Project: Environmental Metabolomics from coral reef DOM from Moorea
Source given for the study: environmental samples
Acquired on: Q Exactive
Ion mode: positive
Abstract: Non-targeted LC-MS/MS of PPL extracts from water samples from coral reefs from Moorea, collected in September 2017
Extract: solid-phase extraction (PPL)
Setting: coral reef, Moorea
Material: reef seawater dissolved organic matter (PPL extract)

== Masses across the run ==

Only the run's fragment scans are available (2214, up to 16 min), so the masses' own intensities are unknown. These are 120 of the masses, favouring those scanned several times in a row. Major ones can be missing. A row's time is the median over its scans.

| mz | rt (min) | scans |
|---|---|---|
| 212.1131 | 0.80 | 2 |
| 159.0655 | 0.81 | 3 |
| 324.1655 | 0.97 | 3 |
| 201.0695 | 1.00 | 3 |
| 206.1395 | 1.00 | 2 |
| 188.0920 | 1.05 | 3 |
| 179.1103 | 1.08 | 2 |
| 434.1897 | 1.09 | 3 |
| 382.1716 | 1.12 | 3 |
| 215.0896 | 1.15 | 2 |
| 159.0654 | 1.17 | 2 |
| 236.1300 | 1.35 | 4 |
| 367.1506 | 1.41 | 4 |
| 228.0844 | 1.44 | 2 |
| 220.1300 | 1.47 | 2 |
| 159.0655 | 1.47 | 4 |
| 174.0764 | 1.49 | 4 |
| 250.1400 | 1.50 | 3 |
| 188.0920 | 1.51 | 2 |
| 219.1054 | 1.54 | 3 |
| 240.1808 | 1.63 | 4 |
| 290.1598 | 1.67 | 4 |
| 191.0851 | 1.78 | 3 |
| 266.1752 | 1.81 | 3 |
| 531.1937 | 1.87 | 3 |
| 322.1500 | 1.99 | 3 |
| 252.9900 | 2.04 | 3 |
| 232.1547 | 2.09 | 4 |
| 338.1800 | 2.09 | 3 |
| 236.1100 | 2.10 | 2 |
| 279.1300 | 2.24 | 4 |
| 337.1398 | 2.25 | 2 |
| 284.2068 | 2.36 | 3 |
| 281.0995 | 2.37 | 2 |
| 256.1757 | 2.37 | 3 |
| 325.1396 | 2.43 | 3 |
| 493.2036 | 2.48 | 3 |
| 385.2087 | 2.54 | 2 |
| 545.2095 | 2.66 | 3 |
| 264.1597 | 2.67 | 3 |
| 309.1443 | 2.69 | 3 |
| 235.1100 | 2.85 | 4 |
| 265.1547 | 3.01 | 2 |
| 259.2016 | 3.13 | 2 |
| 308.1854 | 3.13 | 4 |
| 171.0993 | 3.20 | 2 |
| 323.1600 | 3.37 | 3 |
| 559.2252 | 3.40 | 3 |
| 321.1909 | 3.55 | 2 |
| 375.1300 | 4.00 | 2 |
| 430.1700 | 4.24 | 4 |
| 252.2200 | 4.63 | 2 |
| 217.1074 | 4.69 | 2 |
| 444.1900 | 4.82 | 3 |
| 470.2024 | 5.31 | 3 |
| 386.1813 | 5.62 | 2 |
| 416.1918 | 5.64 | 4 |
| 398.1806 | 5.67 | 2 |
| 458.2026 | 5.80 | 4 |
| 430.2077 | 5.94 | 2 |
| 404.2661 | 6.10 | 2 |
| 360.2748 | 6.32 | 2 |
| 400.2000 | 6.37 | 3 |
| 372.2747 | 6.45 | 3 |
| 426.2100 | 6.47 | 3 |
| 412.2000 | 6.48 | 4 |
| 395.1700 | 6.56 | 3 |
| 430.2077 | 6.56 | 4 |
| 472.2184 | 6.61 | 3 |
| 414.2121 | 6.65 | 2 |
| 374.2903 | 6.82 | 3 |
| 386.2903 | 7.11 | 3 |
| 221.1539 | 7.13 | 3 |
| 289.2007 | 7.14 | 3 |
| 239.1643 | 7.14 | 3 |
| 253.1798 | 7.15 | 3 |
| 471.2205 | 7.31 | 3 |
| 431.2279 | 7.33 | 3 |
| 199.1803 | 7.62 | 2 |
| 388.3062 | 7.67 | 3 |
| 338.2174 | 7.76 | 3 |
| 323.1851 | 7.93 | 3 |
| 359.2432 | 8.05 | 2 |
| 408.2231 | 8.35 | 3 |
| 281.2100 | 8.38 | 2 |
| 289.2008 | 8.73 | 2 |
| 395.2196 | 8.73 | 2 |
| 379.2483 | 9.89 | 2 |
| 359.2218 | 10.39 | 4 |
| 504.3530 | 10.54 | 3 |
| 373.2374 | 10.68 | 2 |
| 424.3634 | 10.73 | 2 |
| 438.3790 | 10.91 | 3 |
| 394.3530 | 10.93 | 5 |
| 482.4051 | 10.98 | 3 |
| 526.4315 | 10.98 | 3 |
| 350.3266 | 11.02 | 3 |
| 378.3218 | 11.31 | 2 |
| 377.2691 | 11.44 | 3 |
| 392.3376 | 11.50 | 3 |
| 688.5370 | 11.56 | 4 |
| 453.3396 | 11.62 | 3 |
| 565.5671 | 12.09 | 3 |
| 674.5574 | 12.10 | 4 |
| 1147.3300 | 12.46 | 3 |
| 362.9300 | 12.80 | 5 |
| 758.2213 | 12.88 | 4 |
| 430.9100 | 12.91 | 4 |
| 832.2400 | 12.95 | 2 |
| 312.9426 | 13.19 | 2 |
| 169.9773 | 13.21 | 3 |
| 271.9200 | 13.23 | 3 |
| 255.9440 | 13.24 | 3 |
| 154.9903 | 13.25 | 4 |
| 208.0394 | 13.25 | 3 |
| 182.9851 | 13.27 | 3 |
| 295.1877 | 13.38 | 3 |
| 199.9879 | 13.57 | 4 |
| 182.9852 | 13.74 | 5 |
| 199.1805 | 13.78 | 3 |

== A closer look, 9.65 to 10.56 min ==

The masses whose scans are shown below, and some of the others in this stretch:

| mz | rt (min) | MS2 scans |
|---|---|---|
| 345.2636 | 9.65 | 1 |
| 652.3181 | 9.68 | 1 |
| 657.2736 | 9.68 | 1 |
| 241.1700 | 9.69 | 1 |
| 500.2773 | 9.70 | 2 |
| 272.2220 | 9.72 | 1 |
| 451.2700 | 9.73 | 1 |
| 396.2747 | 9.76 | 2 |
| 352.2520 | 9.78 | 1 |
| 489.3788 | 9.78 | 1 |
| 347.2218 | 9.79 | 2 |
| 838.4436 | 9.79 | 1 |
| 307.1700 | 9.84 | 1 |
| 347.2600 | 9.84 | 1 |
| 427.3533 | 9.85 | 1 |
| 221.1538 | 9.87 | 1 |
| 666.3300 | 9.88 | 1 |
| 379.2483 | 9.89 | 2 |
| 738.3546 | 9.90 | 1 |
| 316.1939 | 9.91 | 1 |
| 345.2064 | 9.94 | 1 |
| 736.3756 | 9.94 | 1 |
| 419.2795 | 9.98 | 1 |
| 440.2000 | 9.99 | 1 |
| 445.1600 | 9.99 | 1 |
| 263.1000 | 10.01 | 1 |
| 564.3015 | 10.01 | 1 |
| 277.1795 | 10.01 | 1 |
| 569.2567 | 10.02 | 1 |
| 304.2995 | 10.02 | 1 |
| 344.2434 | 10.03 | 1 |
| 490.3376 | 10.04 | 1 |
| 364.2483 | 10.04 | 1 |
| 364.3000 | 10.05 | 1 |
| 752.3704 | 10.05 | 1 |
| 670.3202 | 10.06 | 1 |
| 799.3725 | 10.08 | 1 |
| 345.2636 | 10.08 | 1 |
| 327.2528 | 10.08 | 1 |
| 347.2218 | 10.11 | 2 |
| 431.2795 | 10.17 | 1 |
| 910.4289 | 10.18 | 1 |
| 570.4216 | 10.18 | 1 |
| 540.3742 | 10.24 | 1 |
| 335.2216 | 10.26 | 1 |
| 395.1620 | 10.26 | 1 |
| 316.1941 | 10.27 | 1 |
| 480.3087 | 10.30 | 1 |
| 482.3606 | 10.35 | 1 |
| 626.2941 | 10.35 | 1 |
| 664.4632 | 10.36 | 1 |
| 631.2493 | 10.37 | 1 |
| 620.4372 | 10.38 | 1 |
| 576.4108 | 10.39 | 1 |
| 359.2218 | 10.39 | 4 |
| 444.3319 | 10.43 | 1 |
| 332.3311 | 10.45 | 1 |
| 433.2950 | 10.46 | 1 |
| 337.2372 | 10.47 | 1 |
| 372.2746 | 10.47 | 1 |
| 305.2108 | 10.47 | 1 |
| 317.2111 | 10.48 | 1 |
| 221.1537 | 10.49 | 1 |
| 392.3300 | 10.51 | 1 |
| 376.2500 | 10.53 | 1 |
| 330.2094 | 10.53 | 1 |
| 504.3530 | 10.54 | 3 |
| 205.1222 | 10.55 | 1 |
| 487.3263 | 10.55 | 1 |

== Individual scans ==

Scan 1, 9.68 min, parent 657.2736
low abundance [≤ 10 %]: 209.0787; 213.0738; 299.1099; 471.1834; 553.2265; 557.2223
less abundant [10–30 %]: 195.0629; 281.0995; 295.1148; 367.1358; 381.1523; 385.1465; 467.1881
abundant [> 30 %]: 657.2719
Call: Ion C29H46NaO15+, likely [M+Na]+ of C29H46O15; structure open. Likely class: Carboxylic acids and derivatives.
Fragment ions:
- 195.0629 = C8H12NaO4+
- 209.0787 = C9H14NaO4+
- 213.0738 = C8H14NaO5+
- 281.0995 = C12H18NaO6+
- 295.1148 = C13H20NaO6+
- 299.1099 = C12H20NaO7+
- 367.1358 = C16H24NaO8+
- 381.1523 = C17H26NaO8+
- 385.1465 = C16H26NaO9+
- 467.1881 = C21H32NaO10+
- 471.1834 = C20H32NaO11+
- 553.2265 = C25H38NaO12+
- 657.2719 = C29H46NaO15+ (precursor)
Candidates for C29H46O15 [M+Na]+, with the chance of each:
- COC(=O)CC(C)OC(=O)CC(C)OC(=O)CC(C)OC(=O)CC(C)OC(=O)CC(C)OC(=O)CC(C)OC(=O)CC(C)O (in silico) (0.18)
- other (0.82)

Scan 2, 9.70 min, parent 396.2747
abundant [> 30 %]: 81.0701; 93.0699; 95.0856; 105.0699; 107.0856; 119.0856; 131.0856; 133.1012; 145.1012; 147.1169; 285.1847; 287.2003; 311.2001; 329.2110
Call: The ion is C22H38NO5+.
Fragment ions:
- 81.0701 = C6H9+
- 93.0699 = C7H9+
- 95.0856 = C7H11+
- 105.0699 = C8H9+
- 107.0856 = C8H11+
- 119.0856 = C9H11+
- 131.0856 = C10H11+
- 133.1012 = C10H13+
- 145.1012 = C11H13+
- 147.1169 = C11H15+
- 285.1847 = C19H25O2+
- 287.2003 = C19H27O2+
- 311.2001 = C21H27O2+
- 329.2110 = C21H29O3+

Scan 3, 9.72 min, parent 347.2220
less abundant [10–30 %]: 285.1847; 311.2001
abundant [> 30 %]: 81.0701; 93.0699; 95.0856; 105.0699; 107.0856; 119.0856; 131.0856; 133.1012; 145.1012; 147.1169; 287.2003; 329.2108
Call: The ion is C21H31O4+.
Fragment ions:
- 81.0701 = C6H9+
- 93.0699 = C7H9+
- 95.0856 = C7H11+
- 105.0699 = C8H9+
- 107.0856 = C8H11+
- 119.0856 = C9H11+
- 131.0856 = C10H11+
- 133.1012 = C10H13+
- 145.1012 = C11H13+
- 147.1169 = C11H15+
- 285.1847 = C19H25O2+ (loss of C2H6O2)
- 287.2003 = C19H27O2+ (loss of C2H4O2)
- 311.2001 = C21H27O2+ (loss of 2 H2O)
- 329.2108 = C21H29O3+ (loss of H2O)

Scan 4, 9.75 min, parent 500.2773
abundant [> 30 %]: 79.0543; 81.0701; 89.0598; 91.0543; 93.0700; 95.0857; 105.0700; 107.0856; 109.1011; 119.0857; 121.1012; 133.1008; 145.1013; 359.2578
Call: Fragments are those of a lysophosphatidylethanolamine. Mass fits LPE 20:5, C25H42NO7P, as [M+H]+.
Fragment ions:
- 79.0543 = C6H7+
- 81.0701 = C6H9+
- 91.0543 = C7H7+
- 93.0700 = C7H9+
- 95.0857 = C7H11+
- 105.0700 = C8H9+
- 107.0856 = C8H11+
- 109.1011 = C8H13+
- 119.0857 = C9H11+
- 121.1012 = C9H13+
- 133.1008 = C10H13+
- 145.1013 = C11H13+
- 359.2578 = C23H35O3+

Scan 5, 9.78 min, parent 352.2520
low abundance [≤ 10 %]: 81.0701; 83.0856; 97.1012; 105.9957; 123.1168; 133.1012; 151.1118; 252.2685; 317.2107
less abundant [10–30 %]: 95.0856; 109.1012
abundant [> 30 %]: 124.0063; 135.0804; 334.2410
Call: Ion C17H38NO4S+, likely [M+H]+ of C17H37NO4S; structure open. Likely class: Organic sulfonic acids and derivatives.
Fragment ions:
- 81.0701 = C6H9+
- 83.0856 = C6H11+
- 95.0856 = C7H11+
- 97.1012 = C7H13+
- 105.9957 = C2H4NO2S+
- 109.1012 = C8H13+
- 123.1168 = C9H15+
- 124.0063 = C2H6NO3S+
- 133.1012 = C10H13+
- 135.0804 = C9H11O+
- 151.1118 = C10H15O+
- 252.2685 = C17H34N+
- 334.2410 = C17H36NO3S+ (loss of H2O)

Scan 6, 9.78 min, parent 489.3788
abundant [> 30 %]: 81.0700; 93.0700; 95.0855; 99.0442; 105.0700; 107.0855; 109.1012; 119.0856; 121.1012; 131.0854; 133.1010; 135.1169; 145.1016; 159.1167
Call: Ion formula probably C27H53O7+. This ion alone may not settle the call.
Fragment ions:
- 81.0700 = C6H9+
- 93.0700 = C7H9+
- 95.0855 = C7H11+
- 99.0442 = C5H7O2+
- 105.0700 = C8H9+
- 107.0855 = C8H11+
- 109.1012 = C8H13+
- 119.0856 = C9H11+
- 121.1012 = C9H13+
- 131.0854 = C10H11+
- 133.1010 = C10H13+
- 135.1169 = C10H15+
- 145.1016 = C11H13+
- 159.1167 = C12H15+

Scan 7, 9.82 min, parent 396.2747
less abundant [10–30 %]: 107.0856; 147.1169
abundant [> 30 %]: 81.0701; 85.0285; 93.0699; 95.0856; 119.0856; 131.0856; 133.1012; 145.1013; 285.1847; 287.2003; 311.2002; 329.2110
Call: Ion C22H38NO5+, likely [M+NH4]+ of C22H34O5; structure open.
Fragment ions:
- 81.0701 = C6H9+
- 85.0285 = C4H5O2+
- 93.0699 = C7H9+
- 95.0856 = C7H11+
- 107.0856 = C8H11+
- 119.0856 = C9H11+
- 131.0856 = C10H11+
- 133.1012 = C10H13+
- 145.1013 = C11H13+
- 147.1169 = C11H15+
- 285.1847 = C19H25O2+
- 287.2003 = C19H27O2+
- 311.2002 = C21H27O2+
- 329.2110 = C21H29O3+

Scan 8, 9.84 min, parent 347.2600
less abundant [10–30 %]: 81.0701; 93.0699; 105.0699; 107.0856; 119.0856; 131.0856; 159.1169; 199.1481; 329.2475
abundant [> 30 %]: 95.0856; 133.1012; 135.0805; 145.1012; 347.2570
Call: Low-mass fragments fit 159.1169 C12H15+, 145.1012 C11H13+, 135.0805 C9H11O+, 133.1012 C10H13+, 131.0856 C10H11+, 119.0856 C9H11+, 107.0856 C8H11+, 105.0699 C8H9+, 95.0856 C7H11+, 93.0699 C7H9+, 81.0701 C6H9+.

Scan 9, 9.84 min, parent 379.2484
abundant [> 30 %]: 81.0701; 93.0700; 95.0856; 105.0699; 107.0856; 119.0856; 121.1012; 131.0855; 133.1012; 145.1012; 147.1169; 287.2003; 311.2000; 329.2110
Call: Ion C22H35O5+, likely [M+H]+ of C22H34O5; structure open.
Fragment ions:
- 81.0701 = C6H9+
- 93.0700 = C7H9+
- 95.0856 = C7H11+
- 105.0699 = C8H9+
- 107.0856 = C8H11+
- 119.0856 = C9H11+
- 121.1012 = C9H13+
- 131.0855 = C10H11+
- 133.1012 = C10H13+
- 145.1012 = C11H13+
- 147.1169 = C11H15+
- 287.2003 = C19H27O2+ (loss of C3H8O3)
- 311.2000 = C21H27O2+
- 329.2110 = C21H29O3+

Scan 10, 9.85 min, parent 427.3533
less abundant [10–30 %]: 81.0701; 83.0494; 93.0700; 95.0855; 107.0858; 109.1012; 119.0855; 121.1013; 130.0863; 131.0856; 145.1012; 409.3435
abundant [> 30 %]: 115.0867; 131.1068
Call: Ion formula probably C24H47N2O4+.
Fragment ions:
- 81.0701 = C6H9+
- 83.0494 = C5H7O+
- 93.0700 = C7H9+
- 95.0855 = C7H11+
- 107.0858 = C8H11+
- 109.1012 = C8H13+
- 115.0867 = C5H11N2O+
- 119.0855 = C9H11+
- 121.1013 = C9H13+
- 130.0863 = C6H12NO2+
- 131.0856 = C10H11+
- 131.1068 = C7H15O2+
- 145.1012 = C11H13+
- 409.3435 = C24H45N2O3+ (loss of H2O)

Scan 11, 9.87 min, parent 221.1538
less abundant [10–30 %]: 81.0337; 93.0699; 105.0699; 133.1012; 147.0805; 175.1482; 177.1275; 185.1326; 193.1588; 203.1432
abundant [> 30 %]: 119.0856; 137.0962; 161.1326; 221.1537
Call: The ion is C14H21O2+.
Fragment ions:
- 81.0337 = C5H5O+
- 93.0699 = C7H9+
- 105.0699 = C8H9+
- 119.0856 = C9H11+
- 133.1012 = C10H13+ (loss of C4H8O2)
- 137.0962 = C9H13O+ (loss of C5H8O)
- 147.0805 = C10H11O+ (loss of C4H10O)
- 161.1326 = C12H17+ (loss of C2H4O2)
- 175.1482 = C13H19+ (loss of CH2O2)
- 177.1275 = C12H17O+ (loss of C2H4O)
- 185.1326 = C14H17+ (loss of 2 H2O)
- 193.1588 = C13H21O+ (loss of CO)
- 203.1432 = C14H19O+ (loss of H2O)
- 221.1537 = C14H21O2+ (precursor)

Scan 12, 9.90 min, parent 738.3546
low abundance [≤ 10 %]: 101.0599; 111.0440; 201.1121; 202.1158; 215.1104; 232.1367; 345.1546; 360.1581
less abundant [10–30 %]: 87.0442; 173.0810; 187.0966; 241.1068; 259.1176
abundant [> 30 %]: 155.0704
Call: Ion C33H56NO17+, likely [M+NH4]+ of C33H52O17; structure open. Likely class: Carboxylic acids and derivatives.
Fragment ions:
- 87.0442 = C4H7O2+
- 101.0599 = C5H9O2+
- 111.0440 = C6H7O2+
- 155.0704 = C8H11O3+
- 173.0810 = C8H13O4+
- 187.0966 = C9H15O4+
- 201.1121 = C10H17O4+
- 241.1068 = C12H17O5+
- 259.1176 = C12H19O6+
- 345.1546 = C16H25O8+
Candidates for C33H52O17 [M+NH4]+, with the chance of each:
- COC(=O)CC(C)OC(=O)CC(C)OC(=O)CC(C)OC(=O)CC(C)OC(=O)CC(C)OC(=O)CC(C)OC(=O)CC(C)OC(=O)CC(C)O (in silico) (0.19)
- other (0.81)

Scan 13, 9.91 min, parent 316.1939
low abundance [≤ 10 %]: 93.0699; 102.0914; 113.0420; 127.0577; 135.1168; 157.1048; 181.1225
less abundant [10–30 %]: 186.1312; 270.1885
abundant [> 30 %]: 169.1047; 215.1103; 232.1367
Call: Ion C16H30NO3S+, likely [M+H]+ of C16H29NO3S; structure open.
Fragment ions:
- 93.0699 = C7H9+
- 102.0914 = C5H12NO+
- 113.0420 = C6H9S+
- 127.0577 = C7H11S+
- 135.1168 = C10H15+
- 157.1048 = C9H17S+
- 169.1047 = C10H17S+
- 186.1312 = C10H20NS+
- 215.1103 = C11H19O2S+
- 232.1367 = C11H22NO2S+ (loss of C5H8O)
- 270.1885 = C15H28NOS+ (loss of CH2O2)

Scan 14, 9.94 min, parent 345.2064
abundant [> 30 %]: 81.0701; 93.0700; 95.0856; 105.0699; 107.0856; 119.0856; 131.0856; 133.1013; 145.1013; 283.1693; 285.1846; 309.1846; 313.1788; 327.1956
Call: The ion is C21H29O4+.
Fragment ions:
- 81.0701 = C6H9+
- 93.0700 = C7H9+
- 95.0856 = C7H11+
- 105.0699 = C8H9+
- 107.0856 = C8H11+
- 119.0856 = C9H11+
- 131.0856 = C10H11+
- 133.1013 = C10H13+
- 145.1013 = C11H13+
- 283.1693 = C19H23O2+ (loss of C2H6O2)
- 285.1846 = C19H25O2+ (loss of C2H4O2)
- 309.1846 = C21H25O2+ (loss of 2 H2O)
- 327.1956 = C21H27O3+ (loss of H2O)

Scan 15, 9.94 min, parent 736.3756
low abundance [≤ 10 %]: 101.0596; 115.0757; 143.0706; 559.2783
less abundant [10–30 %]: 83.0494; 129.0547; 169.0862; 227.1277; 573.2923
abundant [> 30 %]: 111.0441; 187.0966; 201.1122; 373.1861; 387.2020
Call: Ion C34H58NO16+, likely [M+NH4]+ of C34H54O16; structure open. Likely class: Carboxylic acids and derivatives.
Fragment ions:
- 83.0494 = C5H7O+
- 101.0596 = C5H9O2+
- 111.0441 = C6H7O2+
- 115.0757 = C6H11O2+
- 129.0547 = C6H9O3+
- 143.0706 = C7H11O3+
- 169.0862 = C9H13O3+
- 187.0966 = C9H15O4+
- 201.1122 = C10H17O4+
- 227.1277 = C12H19O4+
- 373.1861 = C18H29O8+
- 387.2020 = C19H31O8+
- 573.2923 = C28H45O12+

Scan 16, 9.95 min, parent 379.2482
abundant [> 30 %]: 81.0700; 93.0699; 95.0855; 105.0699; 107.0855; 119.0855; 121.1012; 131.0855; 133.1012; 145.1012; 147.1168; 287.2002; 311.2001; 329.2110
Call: Ion C22H35O5+, likely [M+H]+ of C22H34O5; structure open.
Fragment ions:
- 81.0700 = C6H9+
- 93.0699 = C7H9+
- 95.0855 = C7H11+
- 105.0699 = C8H9+
- 107.0855 = C8H11+
- 119.0855 = C9H11+
- 121.1012 = C9H13+
- 131.0855 = C10H11+
- 133.1012 = C10H13+
- 145.1012 = C11H13+
- 147.1168 = C11H15+
- 287.2002 = C19H27O2+ (loss of C3H8O3)
- 311.2001 = C21H27O2+
- 329.2110 = C21H29O3+

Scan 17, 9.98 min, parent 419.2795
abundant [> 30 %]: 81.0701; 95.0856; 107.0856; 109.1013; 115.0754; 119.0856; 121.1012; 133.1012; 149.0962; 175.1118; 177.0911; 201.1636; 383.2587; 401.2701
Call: The ion is C25H39O5+. Likely class: Prenol lipids.
Fragment ions:
- 81.0701 = C6H9+
- 95.0856 = C7H11+
- 107.0856 = C8H11+
- 109.1013 = C8H13+
- 115.0754 = C6H11O2+
- 119.0856 = C9H11+
- 121.1012 = C9H13+
- 133.1012 = C10H13+
- 149.0962 = C10H13O+
- 175.1118 = C12H15O+
- 177.0911 = C11H13O2+
- 201.1636 = C15H21+
- 383.2587 = C25H35O3+ (loss of 2 H2O)
- 401.2701 = C25H37O4+ (loss of H2O)

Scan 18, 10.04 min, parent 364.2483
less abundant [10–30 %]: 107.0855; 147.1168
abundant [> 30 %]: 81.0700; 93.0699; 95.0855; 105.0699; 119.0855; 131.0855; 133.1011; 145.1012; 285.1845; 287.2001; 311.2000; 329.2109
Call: Ion C21H34NO4+, likely [M+NH4]+ of C21H30O4; structure open.
Fragment ions:
- 81.0700 = C6H9+
- 93.0699 = C7H9+
- 95.0855 = C7H11+
- 105.0699 = C8H9+
- 107.0855 = C8H11+
- 119.0855 = C9H11+
- 131.0855 = C10H11+
- 133.1011 = C10H13+
- 145.1012 = C11H13+
- 147.1168 = C11H15+
- 285.1845 = C19H25O2+
- 287.2001 = C19H27O2+ (loss of C2H7NO2)
- 311.2000 = C21H27O2+ (loss of 2 H2O + NH3)
- 329.2109 = C21H29O3+ (loss of H2O + NH3)

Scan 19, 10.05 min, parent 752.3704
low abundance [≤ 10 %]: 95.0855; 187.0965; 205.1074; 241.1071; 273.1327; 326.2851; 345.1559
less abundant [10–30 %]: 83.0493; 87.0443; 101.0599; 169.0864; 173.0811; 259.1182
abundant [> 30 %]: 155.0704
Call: Ion C34H58NO17+, likely [M+NH4]+ of C34H54O17; structure open. Likely class: Carboxylic acids and derivatives.
Fragment ions:
- 83.0493 = C5H7O+
- 87.0443 = C4H7O2+
- 95.0855 = C7H11+
- 101.0599 = C5H9O2+
- 155.0704 = C8H11O3+
- 169.0864 = C9H13O3+
- 173.0811 = C8H13O4+
- 187.0965 = C9H15O4+
- 205.1074 = C9H17O5+
- 241.1071 = C12H17O5+
- 259.1182 = C12H19O6+
- 273.1327 = C13H21O6+
- 326.2851 = C23H36N+
Candidates for C34H54O17 [M+NH4]+, with the chance of each:
- CCOC(=O)CC(C)OC(=O)CC(C)OC(=O)CC(C)OC(=O)CC(C)OC(=O)CC(C)OC(=O)CC(C)OC(=O)CC(C)OC(=O)CC(C)O (in silico) (0.10)
- other (0.90)

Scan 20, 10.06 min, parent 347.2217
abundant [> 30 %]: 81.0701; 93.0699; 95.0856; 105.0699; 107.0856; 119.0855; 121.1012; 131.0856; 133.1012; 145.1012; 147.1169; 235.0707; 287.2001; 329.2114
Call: Appears at about the same time as scan 18, and together they fit one molecule, C21H30O4, as [M+NH4]+ there and [M+H]+ here. That would make the ion C21H31O4+.
Fragment ions:
- 81.0701 = C6H9+
- 93.0699 = C7H9+
- 95.0856 = C7H11+
- 105.0699 = C8H9+
- 107.0856 = C8H11+
- 119.0855 = C9H11+
- 121.1012 = C9H13+
- 131.0856 = C10H11+
- 133.1012 = C10H13+
- 145.1012 = C11H13+
- 147.1169 = C11H15+
- 287.2001 = C19H27O2+ (loss of C2H4O2)
- 329.2114 = C21H29O3+ (loss of H2O)

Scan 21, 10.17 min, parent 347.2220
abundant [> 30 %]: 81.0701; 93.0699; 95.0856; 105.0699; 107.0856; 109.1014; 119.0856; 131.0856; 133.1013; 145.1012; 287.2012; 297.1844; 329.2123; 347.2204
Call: Comes out with scan 18, and the two masses fit one molecule, C21H30O4, as [M+NH4]+ there and [M+H]+ here. That would make the ion C21H31O4+.
Fragment ions:
- 81.0701 = C6H9+
- 93.0699 = C7H9+
- 95.0856 = C7H11+
- 105.0699 = C8H9+
- 107.0856 = C8H11+
- 109.1014 = C8H13+
- 119.0856 = C9H11+
- 131.0856 = C10H11+
- 133.1013 = C10H13+
- 145.1012 = C11H13+
- 287.2012 = C19H27O2+ (loss of C2H4O2)
- 329.2123 = C21H29O3+ (loss of H2O)
- 347.2204 = C21H31O4+ (precursor)

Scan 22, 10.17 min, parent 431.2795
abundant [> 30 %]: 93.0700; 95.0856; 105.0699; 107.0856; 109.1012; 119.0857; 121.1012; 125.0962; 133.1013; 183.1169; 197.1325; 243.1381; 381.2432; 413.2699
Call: The ion is C26H39O5+.
Fragment ions:
- 93.0700 = C7H9+
- 95.0856 = C7H11+
- 105.0699 = C8H9+
- 107.0856 = C8H11+
- 109.1012 = C8H13+
- 119.0857 = C9H11+
- 121.1012 = C9H13+
- 125.0962 = C8H13O+
- 133.1013 = C10H13+
- 183.1169 = C14H15+
- 197.1325 = C15H17+
- 243.1381 = C16H19O2+
- 381.2432 = C25H33O3+
- 413.2699 = C26H37O4+ (loss of H2O)

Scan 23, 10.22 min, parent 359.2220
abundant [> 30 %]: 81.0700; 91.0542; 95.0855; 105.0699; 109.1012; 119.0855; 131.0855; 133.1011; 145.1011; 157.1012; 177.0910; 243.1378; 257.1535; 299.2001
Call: The ion is C22H31O4+.
Fragment ions:
- 81.0700 = C6H9+
- 91.0542 = C7H7+
- 95.0855 = C7H11+
- 105.0699 = C8H9+
- 109.1012 = C8H13+
- 119.0855 = C9H11+
- 131.0855 = C10H11+
- 133.1011 = C10H13+
- 145.1011 = C11H13+
- 157.1012 = C12H13+
- 177.0910 = C11H13O2+
- 243.1378 = C16H19O2+
- 257.1535 = C17H21O2+
- 299.2001 = C20H27O2+ (loss of C2H4O2)

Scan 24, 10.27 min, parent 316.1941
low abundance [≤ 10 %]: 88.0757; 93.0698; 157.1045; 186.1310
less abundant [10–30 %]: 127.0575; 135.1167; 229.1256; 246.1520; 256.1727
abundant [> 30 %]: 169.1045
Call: Ion C16H30NO3S+, likely [M+H]+ of C16H29NO3S; structure open. Likely class: Carboxylic acids and derivatives.
Fragment ions:
- 88.0757 = C4H10NO+
- 127.0575 = C7H11S+
- 135.1167 = C10H15+
- 157.1045 = C9H17S+
- 169.1045 = C10H17S+
- 186.1310 = C10H20NS+
- 229.1256 = C12H21O2S+ (loss of C4H9NO)
- 246.1520 = C12H24NO2S+ (loss of C4H6O)
- 256.1727 = C14H26NOS+ (loss of C2H4O2)

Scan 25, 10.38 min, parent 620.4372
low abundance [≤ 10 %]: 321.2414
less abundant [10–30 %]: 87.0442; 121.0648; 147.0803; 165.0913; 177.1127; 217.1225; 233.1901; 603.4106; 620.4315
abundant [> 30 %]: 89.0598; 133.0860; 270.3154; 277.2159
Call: The ion is C32H62NO10+.
Fragment ions:
- 87.0442 = C4H7O2+
- 89.0598 = C4H9O2+
- 121.0648 = C8H9O+
- 133.0860 = C6H13O3+
- 147.0803 = C10H11O+
- 165.0913 = C10H13O2+
- 177.1127 = C8H17O4+
- 217.1225 = C14H17O2+
- 233.1901 = C16H25O+
- 270.3154 = C18H40N+
- 277.2159 = C18H29O2+
- 603.4106 = C32H59O10+ (loss of NH3)
- 620.4315 = C32H62NO10+ (precursor)

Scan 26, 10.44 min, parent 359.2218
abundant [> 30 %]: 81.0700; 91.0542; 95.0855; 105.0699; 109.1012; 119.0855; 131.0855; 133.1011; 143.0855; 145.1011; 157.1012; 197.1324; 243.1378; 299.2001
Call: The ion is C22H31O4+.
Fragment ions:
- 81.0700 = C6H9+
- 91.0542 = C7H7+
- 95.0855 = C7H11+
- 105.0699 = C8H9+
- 109.1012 = C8H13+
- 119.0855 = C9H11+
- 131.0855 = C10H11+
- 133.1011 = C10H13+
- 143.0855 = C11H11+
- 145.1011 = C11H13+
- 157.1012 = C12H13+
- 197.1324 = C15H17+
- 243.1378 = C16H19O2+
- 299.2001 = C20H27O2+ (loss of C2H4O2)

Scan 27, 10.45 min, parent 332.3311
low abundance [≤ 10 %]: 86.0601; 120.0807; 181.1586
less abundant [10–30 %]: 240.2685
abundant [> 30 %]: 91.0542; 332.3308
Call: The ion is C23H42N+. Likely class: Benzene and substituted derivatives.
Fragment ions:
- 91.0542 = C7H7+
- 120.0807 = C8H10N+
- 240.2685 = C16H34N+ (loss of C7H8)
- 332.3308 = C23H42N+ (precursor)

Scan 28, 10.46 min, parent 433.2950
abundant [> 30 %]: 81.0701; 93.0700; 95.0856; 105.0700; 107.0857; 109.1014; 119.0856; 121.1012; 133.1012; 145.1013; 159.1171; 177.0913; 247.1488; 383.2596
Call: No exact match. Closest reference: terpestacin, CC1=CCC2(C)C(=O)C(=O)C(=C(C)CO)C2CCC(C)C(O)CCC(C)=CCC1 ([M+H]+ 403.2843), shifted by +30.0106 (+CH2O). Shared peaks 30, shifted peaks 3. Likely C26H40O5, observed as [M+H]+. Treat the relationship as a lead only.
Fragment ions:
- 81.0701 = C6H9+
- 93.0700 = C7H9+
- 95.0856 = C7H11+
- 105.0700 = C8H9+
- 107.0857 = C8H11+
- 109.1014 = C8H13+
- 119.0856 = C9H11+
- 121.1012 = C9H13+
- 133.1012 = C10H13+
- 145.1013 = C11H13+
- 159.1171 = C12H15+
- 177.0913 = C11H13O2+

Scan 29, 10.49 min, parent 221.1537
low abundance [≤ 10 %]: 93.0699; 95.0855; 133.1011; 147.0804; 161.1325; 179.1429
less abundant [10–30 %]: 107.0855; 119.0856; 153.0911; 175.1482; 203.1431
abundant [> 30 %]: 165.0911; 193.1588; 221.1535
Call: Ion C14H21O2+, likely [M+H]+ of C14H20O2; structure open.
Fragment ions:
- 93.0699 = C7H9+
- 95.0855 = C7H11+
- 107.0855 = C8H11+
- 119.0856 = C9H11+
- 133.1011 = C10H13+ (loss of C4H8O2)
- 147.0804 = C10H11O+ (loss of C4H10O)
- 153.0911 = C9H13O2+ (loss of C5H8)
- 161.1325 = C12H17+ (loss of C2H4O2)
- 165.0911 = C10H13O2+ (loss of C4H8)
- 175.1482 = C13H19+ (loss of CH2O2)
- 179.1429 = C12H19O+ (loss of C2H2O)
- 193.1588 = C13H21O+ (loss of CO)
- 203.1431 = C14H19O+ (loss of H2O)
- 221.1535 = C14H21O2+ (precursor)

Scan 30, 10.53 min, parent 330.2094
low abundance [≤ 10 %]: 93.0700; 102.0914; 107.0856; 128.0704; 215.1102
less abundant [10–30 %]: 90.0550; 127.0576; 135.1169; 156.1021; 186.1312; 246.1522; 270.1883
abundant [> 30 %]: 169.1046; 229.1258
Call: Ion C17H32NO3S+, likely [M+H]+ of C17H31NO3S; structure open.
Fragment ions:
- 90.0550 = C3H8NO2+
- 93.0700 = C7H9+
- 102.0914 = C5H12NO+
- 127.0576 = C7H11S+
- 128.0704 = C6H10NO2+
- 135.1169 = C10H15+
- 156.1021 = C8H14NO2+
- 169.1046 = C10H17S+
- 186.1312 = C10H20NS+
- 229.1258 = C12H21O2S+
- 246.1522 = C12H24NO2S+ (loss of C5H8O)
- 270.1883 = C15H28NOS+ (loss of C2H4O2)

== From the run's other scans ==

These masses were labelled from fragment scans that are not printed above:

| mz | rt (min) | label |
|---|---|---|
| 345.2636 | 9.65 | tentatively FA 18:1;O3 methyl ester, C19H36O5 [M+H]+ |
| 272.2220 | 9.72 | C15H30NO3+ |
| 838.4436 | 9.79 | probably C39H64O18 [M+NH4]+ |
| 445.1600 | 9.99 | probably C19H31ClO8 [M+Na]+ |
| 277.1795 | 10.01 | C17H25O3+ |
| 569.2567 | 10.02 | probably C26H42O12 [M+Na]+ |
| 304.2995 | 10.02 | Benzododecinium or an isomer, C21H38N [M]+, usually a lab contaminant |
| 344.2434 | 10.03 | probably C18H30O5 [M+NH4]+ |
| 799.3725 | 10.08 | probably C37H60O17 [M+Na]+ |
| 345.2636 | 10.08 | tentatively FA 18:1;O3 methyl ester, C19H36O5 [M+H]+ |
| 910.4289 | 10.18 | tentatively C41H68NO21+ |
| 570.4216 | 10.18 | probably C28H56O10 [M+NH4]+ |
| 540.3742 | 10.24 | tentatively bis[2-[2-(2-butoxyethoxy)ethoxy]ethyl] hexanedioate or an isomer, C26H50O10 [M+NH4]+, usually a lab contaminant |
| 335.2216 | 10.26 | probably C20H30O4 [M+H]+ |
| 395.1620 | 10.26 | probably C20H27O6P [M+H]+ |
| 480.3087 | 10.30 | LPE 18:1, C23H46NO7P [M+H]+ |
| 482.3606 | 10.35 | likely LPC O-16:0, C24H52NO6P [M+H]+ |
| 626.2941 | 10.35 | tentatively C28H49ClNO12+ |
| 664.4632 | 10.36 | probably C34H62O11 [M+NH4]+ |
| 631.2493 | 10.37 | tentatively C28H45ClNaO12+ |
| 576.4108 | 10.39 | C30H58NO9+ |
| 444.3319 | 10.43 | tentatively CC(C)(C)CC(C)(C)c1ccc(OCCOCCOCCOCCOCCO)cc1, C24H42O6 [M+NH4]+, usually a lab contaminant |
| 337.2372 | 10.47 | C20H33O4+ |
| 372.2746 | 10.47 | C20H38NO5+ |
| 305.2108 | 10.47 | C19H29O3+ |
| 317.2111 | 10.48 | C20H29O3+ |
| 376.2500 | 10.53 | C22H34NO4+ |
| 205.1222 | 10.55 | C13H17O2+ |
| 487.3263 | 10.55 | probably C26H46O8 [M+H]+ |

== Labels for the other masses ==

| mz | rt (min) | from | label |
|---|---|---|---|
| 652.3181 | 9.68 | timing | probably [M+NH4]+ of the molecule that gives 657.2736 (C29H46O15) |
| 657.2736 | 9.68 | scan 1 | probably C29H46O15 [M+Na]+ |
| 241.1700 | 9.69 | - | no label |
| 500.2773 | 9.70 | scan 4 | LPE 20:5, C25H42NO7P [M+H]+ |
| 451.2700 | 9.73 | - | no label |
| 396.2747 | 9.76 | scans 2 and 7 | probably C22H34O5 [M+NH4]+ |
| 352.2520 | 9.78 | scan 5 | probably C17H37NO4S [M+H]+ |
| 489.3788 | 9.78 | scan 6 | tentatively C27H53O7+ |
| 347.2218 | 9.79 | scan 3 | C21H31O4+ |
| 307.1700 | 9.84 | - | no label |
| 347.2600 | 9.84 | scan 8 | no label |
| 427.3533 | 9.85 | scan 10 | tentatively C24H47N2O4+ |
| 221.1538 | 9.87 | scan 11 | C14H21O2+ |
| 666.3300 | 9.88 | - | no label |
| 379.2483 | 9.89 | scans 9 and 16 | probably C22H34O5 [M+H]+ |
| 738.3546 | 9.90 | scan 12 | probably C33H52O17 [M+NH4]+ |
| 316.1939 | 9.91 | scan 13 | probably C16H29NO3S [M+H]+ |
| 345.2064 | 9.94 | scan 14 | C21H29O4+ |
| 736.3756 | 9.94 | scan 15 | probably C34H54O16 [M+NH4]+ |
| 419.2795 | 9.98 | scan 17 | C25H39O5+ |
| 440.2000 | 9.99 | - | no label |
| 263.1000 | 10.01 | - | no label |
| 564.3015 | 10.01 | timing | probably [M+NH4]+ of the molecule that gives 569.2567 (C26H42O12) |
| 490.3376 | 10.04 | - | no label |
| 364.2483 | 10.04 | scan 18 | probably C21H30O4 [M+NH4]+ |
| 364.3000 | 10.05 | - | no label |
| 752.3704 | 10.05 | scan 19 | probably C34H54O17 [M+NH4]+ |
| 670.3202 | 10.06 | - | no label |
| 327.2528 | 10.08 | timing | probably [M+H-H2O]+ of the molecule that gives 345.2636 (tentatively FA 18:1;O3 methyl ester) |
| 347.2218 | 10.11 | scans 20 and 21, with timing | probably [M+H]+ of the molecule that gives 364.2483 (C21H30O4) |
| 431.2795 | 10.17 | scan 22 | C26H39O5+ |
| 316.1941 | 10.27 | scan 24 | probably C16H29NO3S [M+H]+ |
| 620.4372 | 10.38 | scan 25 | C32H62NO10+ |
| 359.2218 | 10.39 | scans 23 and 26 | C22H31O4+ |
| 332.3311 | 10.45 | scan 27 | C23H42N+ |
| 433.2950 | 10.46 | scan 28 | probably C26H40O5 [M+H]+ |
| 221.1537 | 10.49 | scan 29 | probably C14H20O2 [M+H]+ |
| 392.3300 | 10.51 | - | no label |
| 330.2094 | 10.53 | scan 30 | probably C17H31NO3S [M+H]+ |
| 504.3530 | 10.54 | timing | probably [M+NH4]+ of the molecule that gives 487.3263 (C26H46O8) |

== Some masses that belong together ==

- At 9.68 min, 2 masses probably come from one molecule, C29H46O15: 657.2736 [M+Na]+ and 652.3181 [M+NH4]+.
- At 10.02 min, 2 masses probably come from one molecule, C26H42O12: 569.2567 [M+Na]+ and 564.3015 [M+NH4]+.
- At 10.04 min, 2 masses probably come from one molecule, C21H30O4: 364.2483 [M+NH4]+ and 347.2218 [M+H]+.
- At 10.08 min, 2 masses probably come from one molecule, tentatively FA 18:1;O3 methyl ester (C19H36O5): 345.2636 [M+H]+ and 327.2528 [M+H-H2O]+.
- At 10.55 min, 2 masses probably come from one molecule, C26H46O8: 487.3263 [M+H]+ and 504.3530 [M+NH4]+.